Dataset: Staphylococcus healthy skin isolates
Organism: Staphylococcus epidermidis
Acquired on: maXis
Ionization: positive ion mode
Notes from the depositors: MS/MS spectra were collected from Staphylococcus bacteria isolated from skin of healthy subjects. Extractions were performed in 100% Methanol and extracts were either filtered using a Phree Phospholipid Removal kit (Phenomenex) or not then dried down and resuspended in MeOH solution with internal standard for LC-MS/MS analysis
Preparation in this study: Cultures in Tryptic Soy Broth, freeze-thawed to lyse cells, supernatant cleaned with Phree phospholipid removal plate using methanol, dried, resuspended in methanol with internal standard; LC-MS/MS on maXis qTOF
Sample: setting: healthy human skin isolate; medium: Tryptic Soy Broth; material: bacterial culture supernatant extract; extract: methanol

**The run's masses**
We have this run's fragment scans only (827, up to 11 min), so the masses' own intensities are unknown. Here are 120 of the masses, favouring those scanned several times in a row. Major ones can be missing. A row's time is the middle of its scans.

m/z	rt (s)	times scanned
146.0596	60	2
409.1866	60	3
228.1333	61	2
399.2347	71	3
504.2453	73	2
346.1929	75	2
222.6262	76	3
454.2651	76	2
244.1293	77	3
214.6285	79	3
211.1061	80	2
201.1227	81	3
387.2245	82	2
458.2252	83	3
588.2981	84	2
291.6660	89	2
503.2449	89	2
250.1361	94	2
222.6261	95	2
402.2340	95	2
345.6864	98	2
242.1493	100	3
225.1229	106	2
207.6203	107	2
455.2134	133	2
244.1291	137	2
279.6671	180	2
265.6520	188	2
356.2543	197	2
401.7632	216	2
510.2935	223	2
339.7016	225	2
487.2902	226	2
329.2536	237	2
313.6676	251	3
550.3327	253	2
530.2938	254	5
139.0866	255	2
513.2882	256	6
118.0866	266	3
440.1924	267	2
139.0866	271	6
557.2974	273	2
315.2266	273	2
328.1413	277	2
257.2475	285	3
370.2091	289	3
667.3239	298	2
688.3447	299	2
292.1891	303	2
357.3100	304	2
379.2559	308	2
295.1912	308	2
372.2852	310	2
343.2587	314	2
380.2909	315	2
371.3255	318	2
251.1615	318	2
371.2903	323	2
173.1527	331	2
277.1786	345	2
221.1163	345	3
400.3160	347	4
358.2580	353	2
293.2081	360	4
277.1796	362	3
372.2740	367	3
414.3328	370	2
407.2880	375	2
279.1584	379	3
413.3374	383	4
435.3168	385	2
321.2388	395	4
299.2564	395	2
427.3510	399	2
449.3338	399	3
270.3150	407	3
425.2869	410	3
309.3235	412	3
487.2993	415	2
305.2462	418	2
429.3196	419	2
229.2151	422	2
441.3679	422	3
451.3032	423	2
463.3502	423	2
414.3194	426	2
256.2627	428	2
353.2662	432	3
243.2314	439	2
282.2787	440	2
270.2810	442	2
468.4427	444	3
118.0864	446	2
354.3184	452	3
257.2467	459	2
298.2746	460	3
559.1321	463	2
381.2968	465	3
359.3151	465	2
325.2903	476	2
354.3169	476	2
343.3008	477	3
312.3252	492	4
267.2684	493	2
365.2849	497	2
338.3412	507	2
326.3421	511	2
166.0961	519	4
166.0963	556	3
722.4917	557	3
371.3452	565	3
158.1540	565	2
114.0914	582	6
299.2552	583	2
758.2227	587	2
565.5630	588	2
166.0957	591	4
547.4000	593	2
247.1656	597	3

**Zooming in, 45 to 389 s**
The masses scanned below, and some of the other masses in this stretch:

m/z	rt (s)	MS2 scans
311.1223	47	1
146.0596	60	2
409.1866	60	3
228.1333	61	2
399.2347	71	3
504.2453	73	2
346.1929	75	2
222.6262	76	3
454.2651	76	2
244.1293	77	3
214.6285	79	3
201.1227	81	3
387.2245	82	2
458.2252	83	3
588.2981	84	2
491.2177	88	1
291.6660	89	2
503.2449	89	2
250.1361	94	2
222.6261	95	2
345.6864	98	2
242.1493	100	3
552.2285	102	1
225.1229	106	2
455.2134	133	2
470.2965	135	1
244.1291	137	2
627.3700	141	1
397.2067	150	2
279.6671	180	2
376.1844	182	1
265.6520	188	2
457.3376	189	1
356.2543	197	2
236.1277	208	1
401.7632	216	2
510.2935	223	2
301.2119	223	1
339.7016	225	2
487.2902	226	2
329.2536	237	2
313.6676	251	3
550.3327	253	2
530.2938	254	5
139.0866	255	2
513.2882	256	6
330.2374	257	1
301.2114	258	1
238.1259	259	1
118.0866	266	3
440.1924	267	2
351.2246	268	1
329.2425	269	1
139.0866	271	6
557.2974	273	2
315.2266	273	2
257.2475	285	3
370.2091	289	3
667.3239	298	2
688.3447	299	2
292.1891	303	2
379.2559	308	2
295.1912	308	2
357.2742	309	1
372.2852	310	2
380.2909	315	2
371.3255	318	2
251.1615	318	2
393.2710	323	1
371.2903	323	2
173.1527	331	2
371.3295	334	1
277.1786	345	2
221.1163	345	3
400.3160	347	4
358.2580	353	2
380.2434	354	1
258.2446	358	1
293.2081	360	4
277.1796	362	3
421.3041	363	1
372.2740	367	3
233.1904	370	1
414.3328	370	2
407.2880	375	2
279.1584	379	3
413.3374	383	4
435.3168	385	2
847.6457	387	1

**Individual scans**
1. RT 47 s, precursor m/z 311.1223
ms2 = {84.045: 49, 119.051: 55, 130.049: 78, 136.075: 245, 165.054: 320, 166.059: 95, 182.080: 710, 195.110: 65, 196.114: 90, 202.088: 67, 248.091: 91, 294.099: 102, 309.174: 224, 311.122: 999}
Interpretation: C14H18N2O6, [M+H]+: Glutamyltyrosine or an isomer (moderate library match). NC(CCC(=O)NC(Cc1ccc(O)cc1)C(=O)O)C(=O)O. Class: Carboxylic acids and derivatives.
Peaks: 84.045 C4H6NO+; 130.049 C5H8NO3+; 136.075 C8H10NO+; 165.054 C9H9O3+; 182.080 C9H12NO3+; 202.088 C12H12NO2+; 248.091 C13H14NO4+ loss of CH5NO2; 294.099 C14H16NO6+ loss of NH3; 311.122 C14H19N2O6+ precursor

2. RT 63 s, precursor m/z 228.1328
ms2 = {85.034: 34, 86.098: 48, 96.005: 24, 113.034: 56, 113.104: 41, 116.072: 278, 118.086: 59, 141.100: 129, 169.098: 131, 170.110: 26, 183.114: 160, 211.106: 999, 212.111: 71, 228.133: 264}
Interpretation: Ion formula C10H18N3O3+; adduct and structure open. Class: Carboxylic acids and derivatives.
Ranked candidates for C10H17N3O3 [M+H]+: 17% CC(C)CC1NC(=O)C(CC(N)=O)NC1=O; 15% Cordycedipeptide A, CCC(C)C1NC(=O)C(CC(N)=O)NC1=O; 68% not listed
Peaks: 86.098 C5H12N+; 113.034 C4H5N2O2+; 116.072 C5H10NO2+; 118.086 C5H12NO2+; 169.098 C8H13N2O2+ loss of C2H5NO; 183.114 C9H15N2O2+ loss of CH3NO; 211.106 C10H15N2O3+ loss of NH3; 228.133 C10H18N3O3+ precursor

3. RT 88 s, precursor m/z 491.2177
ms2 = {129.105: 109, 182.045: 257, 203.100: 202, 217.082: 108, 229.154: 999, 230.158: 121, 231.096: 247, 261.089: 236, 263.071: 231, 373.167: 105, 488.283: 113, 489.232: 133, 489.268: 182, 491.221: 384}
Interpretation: Likely formula C20H34N4O8S ([M+H]+, ion C20H35N4O8S+). This scan alone may not settle the call.
Peaks: 182.045 C8H8NO4+; 217.082 C8H13N2O5+; 229.154 C11H21N2O3+; 491.221 C20H35N4O8S+ precursor

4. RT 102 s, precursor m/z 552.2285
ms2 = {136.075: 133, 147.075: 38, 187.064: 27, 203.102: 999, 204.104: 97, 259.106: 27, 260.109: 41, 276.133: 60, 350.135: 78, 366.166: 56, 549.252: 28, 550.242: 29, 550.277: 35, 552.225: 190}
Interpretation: Likely formula C24H33N5O10 ([M+H]+, ion C24H34N5O10+). Class: Polypeptides.
Ranked candidates for C24H33N5O10 [M+H]+: 54% CC(NC(=O)C(N)CC(=O)O)C(=O)NC(Cc1ccc(O)cc1)C(=O)N1CCCC1C(=O)NC(CO)C(=O)O; 46% not listed
Peaks: 136.075 C8H10NO+; 203.102 C8H15N2O4+; 552.225 C24H34N5O10+ precursor

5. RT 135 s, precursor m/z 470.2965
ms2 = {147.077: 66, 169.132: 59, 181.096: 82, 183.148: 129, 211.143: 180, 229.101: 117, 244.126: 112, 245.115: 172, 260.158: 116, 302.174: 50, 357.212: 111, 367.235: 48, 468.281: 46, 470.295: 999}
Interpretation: Not annotated.

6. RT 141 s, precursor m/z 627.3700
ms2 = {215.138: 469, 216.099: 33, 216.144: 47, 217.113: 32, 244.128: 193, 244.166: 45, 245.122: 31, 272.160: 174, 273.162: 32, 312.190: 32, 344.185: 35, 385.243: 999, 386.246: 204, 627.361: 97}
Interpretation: Likely formula C29H50N6O9 ([M+H]+, ion C29H51N6O9+).
Peaks: 215.138 C10H19N2O3+; 272.160 C12H22N3O4+

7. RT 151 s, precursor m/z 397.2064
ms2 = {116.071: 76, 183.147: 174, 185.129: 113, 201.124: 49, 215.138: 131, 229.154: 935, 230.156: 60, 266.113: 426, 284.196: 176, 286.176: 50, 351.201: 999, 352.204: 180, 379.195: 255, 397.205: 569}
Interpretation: Likely formula C18H28N4O6 ([M+H]+, ion C18H29N4O6+). Class: Polypeptides.
Ranked candidates for C18H28N4O6 [M+H]+: 18% CCC(C)C(NC(=O)C1CCCN1C(=O)CNC(=O)C1CCC(=O)N1)C(=O)O (in silico); 5% CC(C)CC(NC(=O)C1CCCN1C(=O)CNC(=O)C1CCC(=O)N1)C(=O)O (in silico); 77% not listed
Peaks: 116.071 C5H10NO2+; 183.147 C10H19N2O+; 185.129 C9H17N2O2+; 201.124 C9H17N2O3+; 215.138 C10H19N2O3+; 229.154 C11H21N2O3+; 266.113 C12H16N3O4+; 284.196 C14H26N3O3+; 286.176 C13H24N3O4+; 351.201 C17H27N4O4+ loss of CH2O2; 379.195 C18H27N4O5+ loss of H2O; 397.205 C18H29N4O6+ precursor

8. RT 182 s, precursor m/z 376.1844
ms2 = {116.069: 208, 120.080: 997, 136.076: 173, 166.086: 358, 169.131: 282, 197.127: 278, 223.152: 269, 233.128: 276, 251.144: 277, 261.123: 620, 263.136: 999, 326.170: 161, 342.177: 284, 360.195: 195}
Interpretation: Likely formula C19H25N3O5 ([M+H]+, ion C19H26N3O5+).
Peaks: 116.069 C5H10NO2+; 120.080 C8H10N+; 136.076 C8H10NO+; 166.086 C9H12NO2+; 197.127 C10H17N2O2+; 233.128 C13H17N2O2+; 251.144 C18H19O+; 261.123 C14H17N2O3+; 263.136 C14H19N2O3+; 326.170 C15H24N3O5+ loss of C4H2

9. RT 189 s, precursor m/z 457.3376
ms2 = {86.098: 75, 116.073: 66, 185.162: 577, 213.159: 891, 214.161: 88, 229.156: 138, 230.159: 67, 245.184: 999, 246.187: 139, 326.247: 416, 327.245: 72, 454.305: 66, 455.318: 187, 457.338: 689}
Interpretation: Likely formula C23H44N4O5 ([M+H]+, ion C23H45N4O5+).
Peaks: 86.098 C5H12N+; 213.159 C11H21N2O2+; 245.184 C12H25N2O3+; 327.245 C21H31N2O+; 457.338 C23H45N4O5+ precursor

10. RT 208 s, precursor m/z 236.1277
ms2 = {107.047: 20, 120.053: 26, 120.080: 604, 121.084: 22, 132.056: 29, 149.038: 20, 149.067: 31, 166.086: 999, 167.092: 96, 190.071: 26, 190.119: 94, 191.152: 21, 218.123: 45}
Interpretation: Neutral formula C13H17NO3 ([M+H]+); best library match Phe-C4:0, SMILES CCCC(=O)NC(Cc1ccccc1)C(=O)O.
Peaks: 120.080 C8H10N+ phenylalanine immonium; 166.086 C9H12NO2+ (piece *NC(Cc1ccccc1)C(=O)O)

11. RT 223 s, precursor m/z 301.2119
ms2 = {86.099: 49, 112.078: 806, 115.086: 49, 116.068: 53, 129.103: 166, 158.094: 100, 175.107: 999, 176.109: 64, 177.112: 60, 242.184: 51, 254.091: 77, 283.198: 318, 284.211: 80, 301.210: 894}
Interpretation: Likely formula C15H28N2O4 ([M+H]+, ion C15H29N2O4+). Class: Carboxylic acids and derivatives.
Ranked candidates for C15H28N2O4 [M+H]+: 12% CCCCCCCC(=O)NC(CCCNC(C)=O)C(=O)O (in silico); 10% CCCCCCCC(=O)NCCCC(NC(C)=O)C(=O)O (in silico); 78% not listed
Peaks: 115.086 C5H11N2O+; 129.103 C6H13N2O+; 175.107 C7H15N2O3+; 283.198 C15H27N2O3+ loss of H2O; 301.210 C15H29N2O4+ precursor

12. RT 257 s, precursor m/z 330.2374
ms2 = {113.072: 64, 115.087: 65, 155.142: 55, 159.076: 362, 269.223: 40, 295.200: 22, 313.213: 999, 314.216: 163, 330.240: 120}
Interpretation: [M+H]+ of C16H31N3O4; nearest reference CCCCCCCCCC(=O)NC(CCCNC(N)=O)C(=O)O, or a close isomer.
Peaks: 113.072 C5H9N2O+; 115.087 C5H11N2O+; 155.142 C10H19O+; 159.076 C6H11N2O3+; 269.223 C15H29N2O2+ loss of CH3NO2; 295.200 C16H27N2O3+ loss of H2O + NH3; 313.213 C16H29N2O4+ loss of NH3; 330.240 C16H32N3O4+ precursor

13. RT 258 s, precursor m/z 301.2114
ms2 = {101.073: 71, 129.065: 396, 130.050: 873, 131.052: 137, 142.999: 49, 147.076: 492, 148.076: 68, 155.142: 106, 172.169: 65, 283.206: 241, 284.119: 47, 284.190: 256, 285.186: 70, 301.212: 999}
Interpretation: Likely formula C15H28N2O4 ([M+H]+, ion C15H29N2O4+). Class: Carboxylic acids and derivatives.
Peaks: 129.065 C5H9N2O2+; 130.050 C5H8NO3+; 147.076 C5H11N2O3+; 148.076 C9H10NO+; 155.142 C10H19O+; 172.169 C10H22NO+; 301.212 C15H29N2O4+ precursor

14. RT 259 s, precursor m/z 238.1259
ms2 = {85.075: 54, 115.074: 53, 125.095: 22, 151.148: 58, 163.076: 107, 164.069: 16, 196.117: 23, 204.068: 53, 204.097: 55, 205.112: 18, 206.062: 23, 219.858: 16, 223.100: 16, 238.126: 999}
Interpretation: Neutral losses: C2H2O to 196.117. Fragments with one fitting formula: 85.075 C4H9N2+.

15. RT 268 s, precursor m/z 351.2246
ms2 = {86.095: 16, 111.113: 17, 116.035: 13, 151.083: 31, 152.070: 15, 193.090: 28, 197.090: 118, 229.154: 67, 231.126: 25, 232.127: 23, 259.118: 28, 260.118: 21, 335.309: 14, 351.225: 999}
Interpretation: Likely formula C17H32N2O4 ([M+Na]+, ion C17H32N2NaO4+). Class: Carboxylic acids and derivatives. This ion alone may not settle the call.
Peaks: 86.095 C5H12N+; 116.035 C4H6NO3+; 151.083 C6H12N2NaO+; 152.070 C8H10NO2+; 351.225 C17H32N2NaO4+ precursor

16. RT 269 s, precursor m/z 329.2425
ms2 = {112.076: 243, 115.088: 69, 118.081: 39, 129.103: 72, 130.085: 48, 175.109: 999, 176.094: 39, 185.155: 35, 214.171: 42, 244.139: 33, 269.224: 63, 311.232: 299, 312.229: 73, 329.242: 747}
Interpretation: Comes out with scan 15, and together they fit one molecule, C17H32N2O4, as [M+Na]+ there and [M+H]+ here. That would make the ion C17H33N2O4+.
Ranked candidates for C17H32N2O4 [M+H]+: 13% CCCCCCCCCC(=O)NC(CCCNC(C)=O)C(=O)O (in silico); 10% CCCCCCCCCC(=O)NCCCC(NC(C)=O)C(=O)O (in silico); 77% not listed
Peaks: 112.076 C6H10NO+; 115.088 C5H11N2O+; 129.103 C6H13N2O+; 130.085 C6H12NO2+; 175.109 C7H15N2O3+; 269.224 C15H29N2O2+ loss of C2H4O2; 311.232 C17H31N2O3+ loss of H2O; 329.242 C17H33N2O4+ precursor

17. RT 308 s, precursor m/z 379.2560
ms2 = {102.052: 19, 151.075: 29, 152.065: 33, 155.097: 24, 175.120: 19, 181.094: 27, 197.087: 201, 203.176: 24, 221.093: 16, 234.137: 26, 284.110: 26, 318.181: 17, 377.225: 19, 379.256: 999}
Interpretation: Likely formula C19H36N2O4 ([M+Na]+, ion C19H36N2NaO4+). Class: Carboxylic acids and derivatives. This ion alone may not settle the call.
Peaks: 151.075 C9H11O2+; 175.120 C9H16N2Na+; 181.094 C7H14N2NaO2+; 197.087 C7H14N2NaO3+; 379.256 C19H36N2NaO4+ precursor

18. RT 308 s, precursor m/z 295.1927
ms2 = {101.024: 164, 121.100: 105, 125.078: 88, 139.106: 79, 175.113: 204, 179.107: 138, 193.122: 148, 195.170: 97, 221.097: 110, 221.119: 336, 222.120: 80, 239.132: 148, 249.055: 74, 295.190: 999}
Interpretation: Ion formula C17H27O4+; adduct and structure open. This scan alone may not settle the call.

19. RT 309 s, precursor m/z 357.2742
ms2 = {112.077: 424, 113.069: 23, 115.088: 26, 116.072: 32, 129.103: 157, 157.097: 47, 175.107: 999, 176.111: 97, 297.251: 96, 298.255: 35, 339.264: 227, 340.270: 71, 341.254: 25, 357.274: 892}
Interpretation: Appears at about the same time as scan 17, and the two masses fit one molecule, C19H36N2O4, as [M+Na]+ there and [M+H]+ here. So this ion is probably C19H37N2O4+.
Ranked candidates for C19H36N2O4 [M+H]+: 9% CCCCCCCCCCCC(=O)NC(CCCNC(C)=O)C(=O)O (in silico); 9% CCCCCCCCCCCC(=O)NCCCC(NC(C)=O)C(=O)O (in silico); 82% not listed
Peaks: 112.077 C6H10NO+; 129.103 C6H13N2O+; 157.097 C7H13N2O2+; 175.107 C7H15N2O3+; 297.251 C17H33N2O2+ loss of C2H4O2; 339.264 C19H35N2O3+ loss of H2O; 357.274 C19H37N2O4+ precursor

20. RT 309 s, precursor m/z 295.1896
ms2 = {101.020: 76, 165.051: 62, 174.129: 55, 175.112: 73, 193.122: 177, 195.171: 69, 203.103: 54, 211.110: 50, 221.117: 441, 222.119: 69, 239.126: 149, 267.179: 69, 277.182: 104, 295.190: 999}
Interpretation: Ion formula C17H27O4+; adduct and structure open.
Peaks: 175.112 C12H15O+; 193.122 C12H17O2+; 211.110 C15H15O+; 221.117 C13H17O3+ loss of C4H10O; 239.126 C13H19O4+ loss of C4H8; 277.182 C17H25O3+ loss of H2O; 295.190 C17H27O4+ precursor

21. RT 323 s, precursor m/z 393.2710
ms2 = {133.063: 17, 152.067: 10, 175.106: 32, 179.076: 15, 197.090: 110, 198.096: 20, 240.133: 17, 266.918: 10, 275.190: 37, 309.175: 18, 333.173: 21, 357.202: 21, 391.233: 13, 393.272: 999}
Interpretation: Likely formula C20H38N2O4 ([M+Na]+, ion C20H38N2NaO4+). Class: Carboxylic acids and derivatives. This ion alone may not settle the call.
Peaks: 133.063 C7H10NaO+; 152.067 C6H11NNaO2+; 175.106 C7H15N2O3+; 309.175 C14H26N2NaO4+ loss of C6H12; 393.272 C20H38N2NaO4+ precursor

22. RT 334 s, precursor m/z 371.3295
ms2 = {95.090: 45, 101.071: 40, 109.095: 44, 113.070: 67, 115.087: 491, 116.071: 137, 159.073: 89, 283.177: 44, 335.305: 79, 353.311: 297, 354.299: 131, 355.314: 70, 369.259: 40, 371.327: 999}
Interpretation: Tentative composition C21H43N2O3+.
Peaks: 101.071 C4H9N2O+; 113.070 C5H9N2O+; 115.087 C5H11N2O+; 116.071 C5H10NO2+; 335.305 C21H39N2O+ loss of 2 H2O; 354.299 C21H40NO3+ loss of NH3; 371.327 C21H43N2O3+ precursor

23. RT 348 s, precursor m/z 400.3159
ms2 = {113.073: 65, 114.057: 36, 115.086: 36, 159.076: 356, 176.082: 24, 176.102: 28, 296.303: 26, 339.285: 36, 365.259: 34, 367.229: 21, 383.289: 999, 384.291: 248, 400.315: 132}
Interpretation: Likely formula C21H41N3O4 ([M+H]+, ion C21H42N3O4+). Class: Carboxylic acids and derivatives.
Ranked candidates for C21H41N3O4 [M+H]+: 9% Citrulline-C15:0, CCCCCCCCCCCCCCC(=O)NC(CCCNC(N)=O)C(=O)O (in silico); 91% not listed
Peaks: 159.076 C6H11N2O3+; 383.289 C21H39N2O4+ loss of NH3; 400.315 C21H42N3O4+ precursor

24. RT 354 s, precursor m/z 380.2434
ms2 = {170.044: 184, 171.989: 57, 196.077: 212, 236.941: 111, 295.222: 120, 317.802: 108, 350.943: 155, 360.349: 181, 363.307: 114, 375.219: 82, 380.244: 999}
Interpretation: Ion formula C19H35NNaO5+; adduct and structure open. This ion alone may not settle the call.

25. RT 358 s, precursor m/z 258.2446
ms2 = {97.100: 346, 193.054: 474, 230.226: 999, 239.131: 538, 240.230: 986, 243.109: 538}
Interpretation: Tentative composition C15H32NO2+. This scan alone may not settle the call.
Peaks: 97.100 C7H13+; 240.230 C15H30NO+ loss of H2O

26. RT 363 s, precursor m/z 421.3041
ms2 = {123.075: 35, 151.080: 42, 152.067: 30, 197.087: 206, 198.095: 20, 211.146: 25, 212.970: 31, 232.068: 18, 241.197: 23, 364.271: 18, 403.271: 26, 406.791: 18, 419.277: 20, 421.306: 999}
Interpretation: Likely formula C22H42N2O4 ([M+Na]+, ion C22H42N2NaO4+). Class: Carboxylic acids and derivatives. This ion alone may not settle the call.
Peaks: 123.075 C3H11N2O3+; 152.067 C6H11NNaO2+; 197.087 C7H14N2NaO3+; 421.306 C22H42N2NaO4+ precursor

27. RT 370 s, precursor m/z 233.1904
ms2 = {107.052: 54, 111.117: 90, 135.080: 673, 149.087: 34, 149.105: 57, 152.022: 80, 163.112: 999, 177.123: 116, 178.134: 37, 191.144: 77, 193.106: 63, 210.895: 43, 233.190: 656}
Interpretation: Ion formula C16H25O+; adduct and structure open.
Peaks: 111.117 C8H15+; 135.080 C9H11O+ loss of C7H14; 163.112 C11H15O+ loss of C5H10; 191.144 C13H19O+ loss of C3H6; 233.190 C16H25O+ precursor

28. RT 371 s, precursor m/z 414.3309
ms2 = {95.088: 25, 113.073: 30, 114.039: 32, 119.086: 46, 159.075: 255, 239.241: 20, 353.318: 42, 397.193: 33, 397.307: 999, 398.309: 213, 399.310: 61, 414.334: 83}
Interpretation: Likely formula C22H43N3O4 ([M+H]+, ion C22H44N3O4+). Class: Carboxylic acids and derivatives.
Ranked candidates for C22H43N3O4 [M+H]+: 17% Citrulline-C16:0, CCCCCCCCCCCCCCCC(=O)NC(CCCNC(N)=O)C(=O)O (in silico); 83% not listed
Peaks: 119.086 C9H11+; 159.075 C6H11N2O3+; 353.318 C21H41N2O2+ loss of CH3NO2; 397.307 C22H41N2O4+ loss of NH3; 414.334 C22H44N3O4+ precursor

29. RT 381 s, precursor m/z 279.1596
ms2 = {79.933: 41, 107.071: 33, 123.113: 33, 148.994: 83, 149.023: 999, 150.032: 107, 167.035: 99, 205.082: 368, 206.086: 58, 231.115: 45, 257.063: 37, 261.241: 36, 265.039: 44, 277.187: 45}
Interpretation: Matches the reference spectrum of Dibutyl phthalate. Formula C16H22O4, ion [M+H]+, structure C(C)CCOC(=O)c1ccccc1C(=O)OCCCC. Could also be Diisobutyl phthalate (CC(C)COC(=O)c1ccccc1C(=O)OCC(C)C). Belongs to Benzenoids > Benzene and substituted derivatives.
Peaks: 149.023 C8H5O3+; 167.035 C8H7O4+

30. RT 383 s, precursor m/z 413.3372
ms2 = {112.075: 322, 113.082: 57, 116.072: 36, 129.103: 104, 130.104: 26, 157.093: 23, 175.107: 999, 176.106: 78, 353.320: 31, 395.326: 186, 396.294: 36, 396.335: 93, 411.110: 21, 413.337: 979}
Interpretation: Likely formula C23H44N2O4 ([M+H]+, ion C23H45N2O4+). Class: Carboxylic acids and derivatives.
Ranked candidates for C23H44N2O4 [M+H]+: 18% CCCCCCCCCCCCCCCC(=O)NC(CCCNC(C)=O)C(=O)O (in silico); 12% CCCCCCCCCCCCCCCC(=O)NCCCC(NC(C)=O)C(=O)O; 70% not listed
Peaks: 112.075 C6H10NO+; 129.103 C6H13N2O+; 175.107 C7H15N2O3+; 176.106 C11H14NO+; 395.326 C23H43N2O3+ loss of H2O; 413.337 C23H45N2O4+ precursor

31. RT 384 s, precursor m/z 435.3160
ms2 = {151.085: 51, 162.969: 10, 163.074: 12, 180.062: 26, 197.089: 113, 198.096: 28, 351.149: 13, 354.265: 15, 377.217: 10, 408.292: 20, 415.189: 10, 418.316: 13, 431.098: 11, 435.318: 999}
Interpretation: Appears at about the same time as scan 30, and the two masses fit one molecule, C23H44N2O4, as [M+H]+ there and [M+Na]+ here. That would make the ion C23H44N2NaO4+.
Peaks: 180.062 C7H11NNaO3+; 197.089 C7H14N2NaO3+; 435.318 C23H44N2NaO4+ precursor

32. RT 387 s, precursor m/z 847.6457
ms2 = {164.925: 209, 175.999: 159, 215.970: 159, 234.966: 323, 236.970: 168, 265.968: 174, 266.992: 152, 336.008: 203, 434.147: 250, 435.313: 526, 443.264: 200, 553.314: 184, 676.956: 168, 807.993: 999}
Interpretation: Comes out with scan 30, and together they fit one molecule, C23H44N2O4, as [M+H]+ there and [2M+Na]+ here. The ion is then C46H88N4NaO8+.

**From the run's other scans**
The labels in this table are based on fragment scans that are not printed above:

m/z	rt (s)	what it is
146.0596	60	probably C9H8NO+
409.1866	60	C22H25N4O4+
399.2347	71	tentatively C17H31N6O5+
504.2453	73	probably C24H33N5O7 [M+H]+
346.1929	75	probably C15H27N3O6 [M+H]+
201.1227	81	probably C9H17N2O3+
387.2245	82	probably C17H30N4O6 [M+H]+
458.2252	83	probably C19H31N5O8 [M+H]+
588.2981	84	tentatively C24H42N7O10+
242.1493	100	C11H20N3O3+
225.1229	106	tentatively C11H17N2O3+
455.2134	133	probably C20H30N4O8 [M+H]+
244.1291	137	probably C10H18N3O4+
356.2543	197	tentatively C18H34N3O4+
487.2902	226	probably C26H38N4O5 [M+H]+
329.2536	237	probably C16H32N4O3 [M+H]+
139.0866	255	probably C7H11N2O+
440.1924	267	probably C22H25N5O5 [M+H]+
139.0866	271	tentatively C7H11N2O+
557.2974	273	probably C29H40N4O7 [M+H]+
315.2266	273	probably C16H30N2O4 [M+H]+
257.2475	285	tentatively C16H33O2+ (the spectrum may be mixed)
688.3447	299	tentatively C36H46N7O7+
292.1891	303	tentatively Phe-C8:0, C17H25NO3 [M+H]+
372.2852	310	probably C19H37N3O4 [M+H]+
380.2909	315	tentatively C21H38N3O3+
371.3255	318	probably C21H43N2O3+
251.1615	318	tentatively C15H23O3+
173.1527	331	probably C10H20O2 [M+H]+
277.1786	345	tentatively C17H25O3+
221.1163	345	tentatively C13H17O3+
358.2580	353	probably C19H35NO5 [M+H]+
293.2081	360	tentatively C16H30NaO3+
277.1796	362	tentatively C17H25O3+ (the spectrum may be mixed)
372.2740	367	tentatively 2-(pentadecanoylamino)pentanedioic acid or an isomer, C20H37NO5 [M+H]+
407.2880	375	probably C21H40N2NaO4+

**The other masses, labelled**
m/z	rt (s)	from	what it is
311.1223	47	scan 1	tentatively Glutamyltyrosine or an isomer, C14H18N2O6 [M+H]+
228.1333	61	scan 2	C10H18N3O3+
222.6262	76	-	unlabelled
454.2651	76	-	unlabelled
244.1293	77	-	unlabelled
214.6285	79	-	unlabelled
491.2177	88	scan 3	probably C20H34N4O8S [M+H]+
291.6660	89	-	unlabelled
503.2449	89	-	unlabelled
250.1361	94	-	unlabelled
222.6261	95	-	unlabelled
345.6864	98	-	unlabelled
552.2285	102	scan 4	probably C24H33N5O10 [M+H]+
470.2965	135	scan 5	unlabelled
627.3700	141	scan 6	probably C29H50N6O9 [M+H]+
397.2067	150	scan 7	probably C18H28N4O6 [M+H]+
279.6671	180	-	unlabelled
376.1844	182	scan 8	probably C19H25N3O5 [M+H]+
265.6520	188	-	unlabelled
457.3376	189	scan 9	probably C23H44N4O5 [M+H]+
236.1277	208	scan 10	putatively Phe-C4:0, C13H17NO3 [M+H]+
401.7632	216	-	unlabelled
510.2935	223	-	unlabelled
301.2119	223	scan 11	probably C15H28N2O4 [M+H]+
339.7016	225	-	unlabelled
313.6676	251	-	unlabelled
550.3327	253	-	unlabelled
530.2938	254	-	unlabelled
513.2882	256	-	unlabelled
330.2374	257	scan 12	tentatively CCCCCCCCCC(=O)NC(CCCNC(N)=O)C(=O)O or an isomer, C16H31N3O4 [M+H]+
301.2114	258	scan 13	probably C15H28N2O4 [M+H]+
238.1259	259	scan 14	unlabelled
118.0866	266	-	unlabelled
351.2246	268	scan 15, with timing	probably [M+Na]+ of the molecule that gives 329.2425 (C17H32N2O4)
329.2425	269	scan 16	probably C17H32N2O4 [M+H]+
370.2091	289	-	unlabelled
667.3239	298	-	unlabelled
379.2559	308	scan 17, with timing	probably [M+Na]+ of the molecule that gives 357.2742 (C19H36N2O4)
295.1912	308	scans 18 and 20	probably C17H27O4+
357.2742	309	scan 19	probably C19H36N2O4 [M+H]+
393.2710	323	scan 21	probably C20H38N2O4 [M+Na]+
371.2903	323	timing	probably [M+H]+ of the molecule that gives 393.2710 (C20H38N2O4)
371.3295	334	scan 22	tentatively C21H43N2O3+
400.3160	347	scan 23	probably C21H41N3O4 [M+H]+
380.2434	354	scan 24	probably C19H35NNaO5+
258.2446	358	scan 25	tentatively C15H32NO2+
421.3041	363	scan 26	probably C22H42N2O4 [M+Na]+
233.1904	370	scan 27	C16H25O+
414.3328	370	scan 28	probably C22H43N3O4 [M+H]+
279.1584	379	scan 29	putatively Dibutyl phthalate or an isomer, C16H22O4 [M+H]+, usually a lab contaminant
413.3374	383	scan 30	probably C23H44N2O4 [M+H]+
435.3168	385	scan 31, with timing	probably [M+Na]+ of the molecule that gives 413.3374 (C23H44N2O4)
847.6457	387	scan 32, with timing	probably [2M+Na]+ of the molecule that gives 413.3374 (C23H44N2O4)

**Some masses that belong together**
- At 269 s, 2 masses probably come from one molecule, C17H32N2O4: 329.2425 [M+H]+ and 351.2246 [M+Na]+.
- At 309 s, 2 masses probably come from one molecule, C19H36N2O4: 357.2742 [M+H]+ and 379.2559 [M+Na]+.
- At 323 s, 2 masses probably come from one molecule, C20H38N2O4: 393.2710 [M+Na]+ and 371.2903 [M+H]+.
- At 383 s, 3 masses probably come from one molecule, C23H44N2O4: 413.3374 [M+H]+, 435.3168 [M+Na]+ and 847.6457 [2M+Na]+.